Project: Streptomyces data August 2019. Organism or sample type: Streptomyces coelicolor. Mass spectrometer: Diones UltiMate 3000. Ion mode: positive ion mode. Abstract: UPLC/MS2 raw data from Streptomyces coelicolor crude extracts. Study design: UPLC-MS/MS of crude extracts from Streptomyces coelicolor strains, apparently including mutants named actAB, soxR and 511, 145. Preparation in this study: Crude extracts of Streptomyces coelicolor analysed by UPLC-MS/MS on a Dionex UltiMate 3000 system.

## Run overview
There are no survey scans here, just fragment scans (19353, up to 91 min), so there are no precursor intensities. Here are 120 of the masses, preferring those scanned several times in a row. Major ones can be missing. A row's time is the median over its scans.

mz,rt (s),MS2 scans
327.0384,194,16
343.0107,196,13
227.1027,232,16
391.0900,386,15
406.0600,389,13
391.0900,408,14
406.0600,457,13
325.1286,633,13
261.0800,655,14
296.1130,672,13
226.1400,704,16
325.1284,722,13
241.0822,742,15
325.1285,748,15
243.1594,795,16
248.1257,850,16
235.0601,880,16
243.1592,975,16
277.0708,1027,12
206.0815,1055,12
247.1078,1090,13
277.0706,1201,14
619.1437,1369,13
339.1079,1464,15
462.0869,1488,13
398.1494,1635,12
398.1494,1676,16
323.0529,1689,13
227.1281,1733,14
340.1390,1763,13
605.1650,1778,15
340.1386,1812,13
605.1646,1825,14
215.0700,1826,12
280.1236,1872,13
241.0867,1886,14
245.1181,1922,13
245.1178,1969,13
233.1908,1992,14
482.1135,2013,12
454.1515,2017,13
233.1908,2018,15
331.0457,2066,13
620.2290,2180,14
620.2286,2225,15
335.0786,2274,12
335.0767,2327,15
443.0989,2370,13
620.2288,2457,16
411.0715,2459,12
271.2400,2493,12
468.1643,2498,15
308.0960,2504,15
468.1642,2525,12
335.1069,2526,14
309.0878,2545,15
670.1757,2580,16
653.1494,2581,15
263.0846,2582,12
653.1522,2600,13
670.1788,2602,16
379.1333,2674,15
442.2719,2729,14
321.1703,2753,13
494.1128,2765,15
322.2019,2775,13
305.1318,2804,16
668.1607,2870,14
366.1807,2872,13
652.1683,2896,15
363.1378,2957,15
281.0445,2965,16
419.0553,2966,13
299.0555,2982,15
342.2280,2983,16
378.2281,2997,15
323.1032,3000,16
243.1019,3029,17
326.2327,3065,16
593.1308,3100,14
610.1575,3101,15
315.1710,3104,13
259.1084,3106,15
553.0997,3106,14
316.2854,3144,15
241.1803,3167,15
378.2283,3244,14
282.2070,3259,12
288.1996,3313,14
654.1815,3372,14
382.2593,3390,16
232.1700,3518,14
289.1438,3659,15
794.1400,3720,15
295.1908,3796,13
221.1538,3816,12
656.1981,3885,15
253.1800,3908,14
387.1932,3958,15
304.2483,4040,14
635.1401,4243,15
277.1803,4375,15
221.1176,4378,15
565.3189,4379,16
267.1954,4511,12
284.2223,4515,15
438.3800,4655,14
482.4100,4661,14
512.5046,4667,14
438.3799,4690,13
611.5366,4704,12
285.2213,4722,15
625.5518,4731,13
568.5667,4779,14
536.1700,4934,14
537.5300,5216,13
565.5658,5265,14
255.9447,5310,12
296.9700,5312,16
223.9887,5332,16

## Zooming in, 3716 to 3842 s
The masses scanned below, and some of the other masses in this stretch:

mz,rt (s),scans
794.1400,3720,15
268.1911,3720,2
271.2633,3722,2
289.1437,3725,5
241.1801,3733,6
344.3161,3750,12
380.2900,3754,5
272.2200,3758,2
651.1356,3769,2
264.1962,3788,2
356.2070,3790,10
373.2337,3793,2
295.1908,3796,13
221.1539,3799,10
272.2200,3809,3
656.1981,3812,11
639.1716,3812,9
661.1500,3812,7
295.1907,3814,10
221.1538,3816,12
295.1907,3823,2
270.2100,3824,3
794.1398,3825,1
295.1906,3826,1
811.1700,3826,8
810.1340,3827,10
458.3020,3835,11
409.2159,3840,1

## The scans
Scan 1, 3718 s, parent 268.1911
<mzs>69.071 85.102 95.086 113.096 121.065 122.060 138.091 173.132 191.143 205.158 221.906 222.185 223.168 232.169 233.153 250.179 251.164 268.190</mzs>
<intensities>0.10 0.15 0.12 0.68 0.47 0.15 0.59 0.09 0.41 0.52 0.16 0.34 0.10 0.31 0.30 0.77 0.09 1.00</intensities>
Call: The ion is C15H26NO3+.

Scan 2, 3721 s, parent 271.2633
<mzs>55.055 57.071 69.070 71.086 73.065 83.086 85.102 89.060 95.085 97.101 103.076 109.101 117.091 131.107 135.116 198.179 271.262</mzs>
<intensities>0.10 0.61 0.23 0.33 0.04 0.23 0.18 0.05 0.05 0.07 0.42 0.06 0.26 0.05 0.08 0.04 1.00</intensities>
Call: Likely formula C17H34O2 ([M+H]+, ion C17H35O2+).
Structure candidates for C17H34O2 [M+H]+, most likely first:
- Methyl hexadecanoate, CCCCCCCCCCCCCCCC(=O)OC, p=0.37
- not listed, p=0.63

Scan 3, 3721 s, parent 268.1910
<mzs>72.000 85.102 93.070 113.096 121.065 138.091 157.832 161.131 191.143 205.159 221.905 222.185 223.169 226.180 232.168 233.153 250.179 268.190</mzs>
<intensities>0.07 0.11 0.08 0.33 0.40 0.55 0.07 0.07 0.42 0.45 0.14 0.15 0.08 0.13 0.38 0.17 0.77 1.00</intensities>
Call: The ion is C15H26NO3+.

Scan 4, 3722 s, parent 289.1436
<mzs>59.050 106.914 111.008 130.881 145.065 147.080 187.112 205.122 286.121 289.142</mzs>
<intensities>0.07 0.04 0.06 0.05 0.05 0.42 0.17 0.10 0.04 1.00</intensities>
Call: The ion is C17H21O4+.

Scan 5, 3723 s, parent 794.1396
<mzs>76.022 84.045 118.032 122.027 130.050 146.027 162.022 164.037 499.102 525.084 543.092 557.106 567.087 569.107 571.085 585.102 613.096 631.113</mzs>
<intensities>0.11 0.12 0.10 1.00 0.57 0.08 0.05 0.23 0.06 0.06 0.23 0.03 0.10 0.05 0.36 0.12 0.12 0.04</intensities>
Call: Likely formula C37H31NO17S ([M+H]+, ion C37H32NO17S+).

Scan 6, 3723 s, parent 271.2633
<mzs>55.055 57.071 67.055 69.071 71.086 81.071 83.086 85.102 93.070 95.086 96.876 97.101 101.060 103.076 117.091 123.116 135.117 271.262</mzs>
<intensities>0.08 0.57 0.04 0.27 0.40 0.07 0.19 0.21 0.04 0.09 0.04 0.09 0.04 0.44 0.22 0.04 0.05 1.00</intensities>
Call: Likely formula C17H34O2 ([M+H]+, ion C17H35O2+).
Structure candidates for C17H34O2 [M+H]+, most likely first:
- Methyl hexadecanoate, CCCCCCCCCCCCCCCC(=O)OC, p=0.37
- not listed, p=0.63

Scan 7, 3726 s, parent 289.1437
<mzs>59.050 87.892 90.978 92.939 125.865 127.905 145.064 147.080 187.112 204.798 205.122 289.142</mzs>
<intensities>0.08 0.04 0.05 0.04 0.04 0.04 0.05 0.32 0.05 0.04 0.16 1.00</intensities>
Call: Ranked ion formulas (unconfirmed): C17H21O4+ 0.79. The first would be C17H20O4 as [M+H]+.

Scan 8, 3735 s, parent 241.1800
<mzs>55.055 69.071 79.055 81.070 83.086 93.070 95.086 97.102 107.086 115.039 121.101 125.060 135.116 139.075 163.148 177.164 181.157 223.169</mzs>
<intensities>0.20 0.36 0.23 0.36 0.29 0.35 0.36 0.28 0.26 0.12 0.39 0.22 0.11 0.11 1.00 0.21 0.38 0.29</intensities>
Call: Level 3: related to the [M+H-H2O]+ ion of 12-Hydroxy lauric acid, O=C(O)CCCCCCCCCCCO, with +C2H2O (+42.0106 Da). 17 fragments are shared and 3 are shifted. That gives C14H25O3+. Suggests an acetyl group added. The formula is firmer than the structure.

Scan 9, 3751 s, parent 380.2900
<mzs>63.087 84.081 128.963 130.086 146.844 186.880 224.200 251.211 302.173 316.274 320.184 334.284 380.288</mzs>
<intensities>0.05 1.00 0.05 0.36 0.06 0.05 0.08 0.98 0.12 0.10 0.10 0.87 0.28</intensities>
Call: Likely formula C21H37N3O3 ([M+H]+, ion C21H38N3O3+).
Structure candidates for C21H37N3O3 [M+H]+, most likely first:
- NC(CCCCNC(=O)CCCCCCCCCCn1cccc1)C(=O)O (in silico), p=0.15
- CC1(C)NC2CCC(C2)C(=O)C2(NCCCCC(N)C(=O)O)CCCC1C2, p=0.04
- His-C15:0, CCCCCCCCCCCCCCC(=O)NC(Cc1ncc[nH]1)C(=O)O, p=0.04
- NCCCCC(NC(=O)CCCCCCCCCCn1cccc1)C(=O)O (in silico), p=0.03
- not listed, p=0.74

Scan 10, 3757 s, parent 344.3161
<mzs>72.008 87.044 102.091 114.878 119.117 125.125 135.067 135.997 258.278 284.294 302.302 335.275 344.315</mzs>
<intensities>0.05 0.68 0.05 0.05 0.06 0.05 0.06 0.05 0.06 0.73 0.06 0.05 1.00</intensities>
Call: Likely formula C20H41NO3 ([M+H]+, ion C20H42NO3+).
Structure candidates for C20H41NO3 [M+H]+, most likely first:
- CCCCCCCCCCCCCCN(CCO)CCOC(C)=O (in silico), p=0.19
- not listed, p=0.81

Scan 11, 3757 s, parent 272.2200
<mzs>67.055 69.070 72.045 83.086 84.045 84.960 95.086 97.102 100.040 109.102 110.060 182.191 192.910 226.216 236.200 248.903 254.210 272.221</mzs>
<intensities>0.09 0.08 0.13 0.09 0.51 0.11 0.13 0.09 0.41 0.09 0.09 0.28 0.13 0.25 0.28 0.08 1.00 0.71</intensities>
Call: Best ion formula, uncertain: C15H30NO3+.

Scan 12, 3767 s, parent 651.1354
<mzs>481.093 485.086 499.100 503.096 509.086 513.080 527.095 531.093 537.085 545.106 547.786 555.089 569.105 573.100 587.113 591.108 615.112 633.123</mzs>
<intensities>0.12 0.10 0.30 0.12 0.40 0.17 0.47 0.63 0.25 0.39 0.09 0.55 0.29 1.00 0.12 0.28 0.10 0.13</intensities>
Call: Likely formula C32H26O15 ([M+H]+, ion C32H27O15+).

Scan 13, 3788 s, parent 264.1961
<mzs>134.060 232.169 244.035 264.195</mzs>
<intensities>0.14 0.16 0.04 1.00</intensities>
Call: Likely formula C16H25NO2 ([M+H]+, ion C16H26NO2+).

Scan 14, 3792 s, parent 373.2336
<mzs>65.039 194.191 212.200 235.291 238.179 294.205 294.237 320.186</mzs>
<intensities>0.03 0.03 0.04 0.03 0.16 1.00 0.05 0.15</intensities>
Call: Best ion formula, uncertain: C18H33N2O6+.

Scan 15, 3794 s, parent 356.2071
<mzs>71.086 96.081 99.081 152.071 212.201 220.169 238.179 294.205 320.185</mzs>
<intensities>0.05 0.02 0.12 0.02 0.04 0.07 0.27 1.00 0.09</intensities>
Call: The ion is C18H30NO6+.

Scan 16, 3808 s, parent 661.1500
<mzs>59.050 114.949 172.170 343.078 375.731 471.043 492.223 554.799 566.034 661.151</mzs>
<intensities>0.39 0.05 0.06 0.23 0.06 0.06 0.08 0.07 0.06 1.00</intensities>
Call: Fragments with one fitting formula: 172.170 C10H22NO+, 59.050 C3H7O+.

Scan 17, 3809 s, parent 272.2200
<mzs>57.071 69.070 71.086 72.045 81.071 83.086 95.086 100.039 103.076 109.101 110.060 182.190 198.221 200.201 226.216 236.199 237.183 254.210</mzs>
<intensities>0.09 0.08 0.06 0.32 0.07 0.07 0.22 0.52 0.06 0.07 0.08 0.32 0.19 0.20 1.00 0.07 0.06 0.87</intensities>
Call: Best ion formula, uncertain: C15H30NO3+.

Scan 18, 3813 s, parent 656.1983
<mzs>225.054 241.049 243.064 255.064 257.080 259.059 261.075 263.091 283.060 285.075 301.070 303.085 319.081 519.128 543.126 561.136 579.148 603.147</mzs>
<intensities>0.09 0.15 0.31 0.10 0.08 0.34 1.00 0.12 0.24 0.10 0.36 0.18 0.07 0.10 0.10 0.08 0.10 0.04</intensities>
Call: Best ion formula, uncertain: C32H34NO14+.

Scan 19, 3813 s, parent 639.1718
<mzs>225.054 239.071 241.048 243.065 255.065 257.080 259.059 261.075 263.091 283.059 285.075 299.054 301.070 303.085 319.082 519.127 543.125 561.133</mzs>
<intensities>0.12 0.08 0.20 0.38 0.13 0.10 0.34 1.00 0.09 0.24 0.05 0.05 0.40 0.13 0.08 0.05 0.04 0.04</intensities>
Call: Ranked ion formulas (unconfirmed): C32H31O14+ 0.67. The first would be C32H30O14 as [M+H]+.

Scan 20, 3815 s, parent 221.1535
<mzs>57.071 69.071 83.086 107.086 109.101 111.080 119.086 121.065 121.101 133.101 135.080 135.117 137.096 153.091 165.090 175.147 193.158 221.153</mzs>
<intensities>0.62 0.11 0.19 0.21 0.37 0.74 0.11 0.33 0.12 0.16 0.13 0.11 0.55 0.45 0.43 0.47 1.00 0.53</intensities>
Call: The ion is C14H21O2+.

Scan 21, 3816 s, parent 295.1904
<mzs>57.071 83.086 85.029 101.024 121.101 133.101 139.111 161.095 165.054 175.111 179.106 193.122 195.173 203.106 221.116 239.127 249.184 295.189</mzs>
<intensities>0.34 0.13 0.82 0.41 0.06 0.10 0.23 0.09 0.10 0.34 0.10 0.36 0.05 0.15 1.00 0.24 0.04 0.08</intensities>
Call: Likely formula C17H26O4 ([M+H]+, ion C17H27O4+).

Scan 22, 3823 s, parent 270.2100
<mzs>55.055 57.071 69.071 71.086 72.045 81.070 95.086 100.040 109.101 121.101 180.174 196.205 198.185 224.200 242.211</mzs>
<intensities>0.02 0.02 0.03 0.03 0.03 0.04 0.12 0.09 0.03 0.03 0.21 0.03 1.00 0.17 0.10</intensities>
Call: No confident match or formula.

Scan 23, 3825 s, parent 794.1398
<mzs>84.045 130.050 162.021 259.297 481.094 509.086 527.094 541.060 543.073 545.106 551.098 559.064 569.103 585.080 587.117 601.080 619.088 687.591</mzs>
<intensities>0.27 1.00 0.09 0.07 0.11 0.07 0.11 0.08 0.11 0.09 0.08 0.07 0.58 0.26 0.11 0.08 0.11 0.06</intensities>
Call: Fragments with one fitting formula: 130.050 C5H8NO3+, 84.045 C4H6NO+. Possible markers: 84.045 (glutamate or glutamine fragment).

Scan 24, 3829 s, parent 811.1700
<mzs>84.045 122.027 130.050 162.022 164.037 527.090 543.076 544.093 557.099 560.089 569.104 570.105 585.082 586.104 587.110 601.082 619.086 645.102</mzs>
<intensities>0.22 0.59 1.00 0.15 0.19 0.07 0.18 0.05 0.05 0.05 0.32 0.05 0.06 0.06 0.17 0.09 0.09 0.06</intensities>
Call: Fragments with one fitting formula: 130.050 C5H8NO3+, 84.045 C4H6NO+. Possible markers: 84.045 (glutamate or glutamine fragment).

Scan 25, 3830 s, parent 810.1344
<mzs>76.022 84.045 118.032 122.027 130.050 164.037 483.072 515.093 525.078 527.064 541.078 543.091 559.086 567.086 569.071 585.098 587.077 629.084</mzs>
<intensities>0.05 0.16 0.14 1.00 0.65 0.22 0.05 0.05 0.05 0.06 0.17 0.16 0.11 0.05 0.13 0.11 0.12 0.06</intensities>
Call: Fragments with one fitting formula: 130.050 C5H8NO3+, 84.045 C4H6NO+. Possible markers: 84.045 (glutamate or glutamine fragment).

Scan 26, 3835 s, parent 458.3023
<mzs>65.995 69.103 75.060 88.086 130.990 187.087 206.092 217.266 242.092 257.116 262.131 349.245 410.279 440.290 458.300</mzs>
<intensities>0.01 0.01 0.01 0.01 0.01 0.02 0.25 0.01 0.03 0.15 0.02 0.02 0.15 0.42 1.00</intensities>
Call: The ion is C26H40N3O4+.

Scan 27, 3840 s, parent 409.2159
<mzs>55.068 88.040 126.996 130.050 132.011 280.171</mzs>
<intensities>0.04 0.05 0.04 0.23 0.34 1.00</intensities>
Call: Best ion formula, uncertain: C21H33N2O4S+.

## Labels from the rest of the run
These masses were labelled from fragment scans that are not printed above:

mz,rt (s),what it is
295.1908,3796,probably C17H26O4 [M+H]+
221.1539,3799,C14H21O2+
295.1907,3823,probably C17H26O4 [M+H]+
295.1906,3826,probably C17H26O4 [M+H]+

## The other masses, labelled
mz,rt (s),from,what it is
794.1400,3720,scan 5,probably C37H31NO17S [M+H]+
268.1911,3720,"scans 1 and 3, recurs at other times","C15H26NO3+ (perhaps background, or a peak's tail)"
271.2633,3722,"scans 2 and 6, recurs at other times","probably C17H34O2 [M+H]+ (perhaps background, or a peak's tail)"
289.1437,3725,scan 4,C17H21O4+
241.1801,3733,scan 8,C14H25O3+
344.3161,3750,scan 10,probably C20H41NO3 [M+H]+
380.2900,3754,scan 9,probably C21H37N3O3 [M+H]+
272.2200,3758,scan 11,tentatively C15H30NO3+
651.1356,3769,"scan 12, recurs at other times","probably C32H26O15 [M+H]+ (perhaps background, or a peak's tail)"
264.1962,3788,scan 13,probably C16H25NO2 [M+H]+
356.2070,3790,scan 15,C18H30NO6+
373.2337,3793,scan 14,tentatively C18H33N2O6+
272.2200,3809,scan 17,tentatively C15H30NO3+
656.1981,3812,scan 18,tentatively C32H34NO14+
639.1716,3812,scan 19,unknown
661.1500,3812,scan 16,unknown
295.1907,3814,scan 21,probably C17H26O4 [M+H]+
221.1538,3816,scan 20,C14H21O2+
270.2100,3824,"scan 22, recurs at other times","unknown (perhaps background, or a peak's tail)"
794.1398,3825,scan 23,unknown
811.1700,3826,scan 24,unknown
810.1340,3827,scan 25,unknown
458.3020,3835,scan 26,C26H40N3O4+
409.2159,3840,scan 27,tentatively C21H33N2O4S+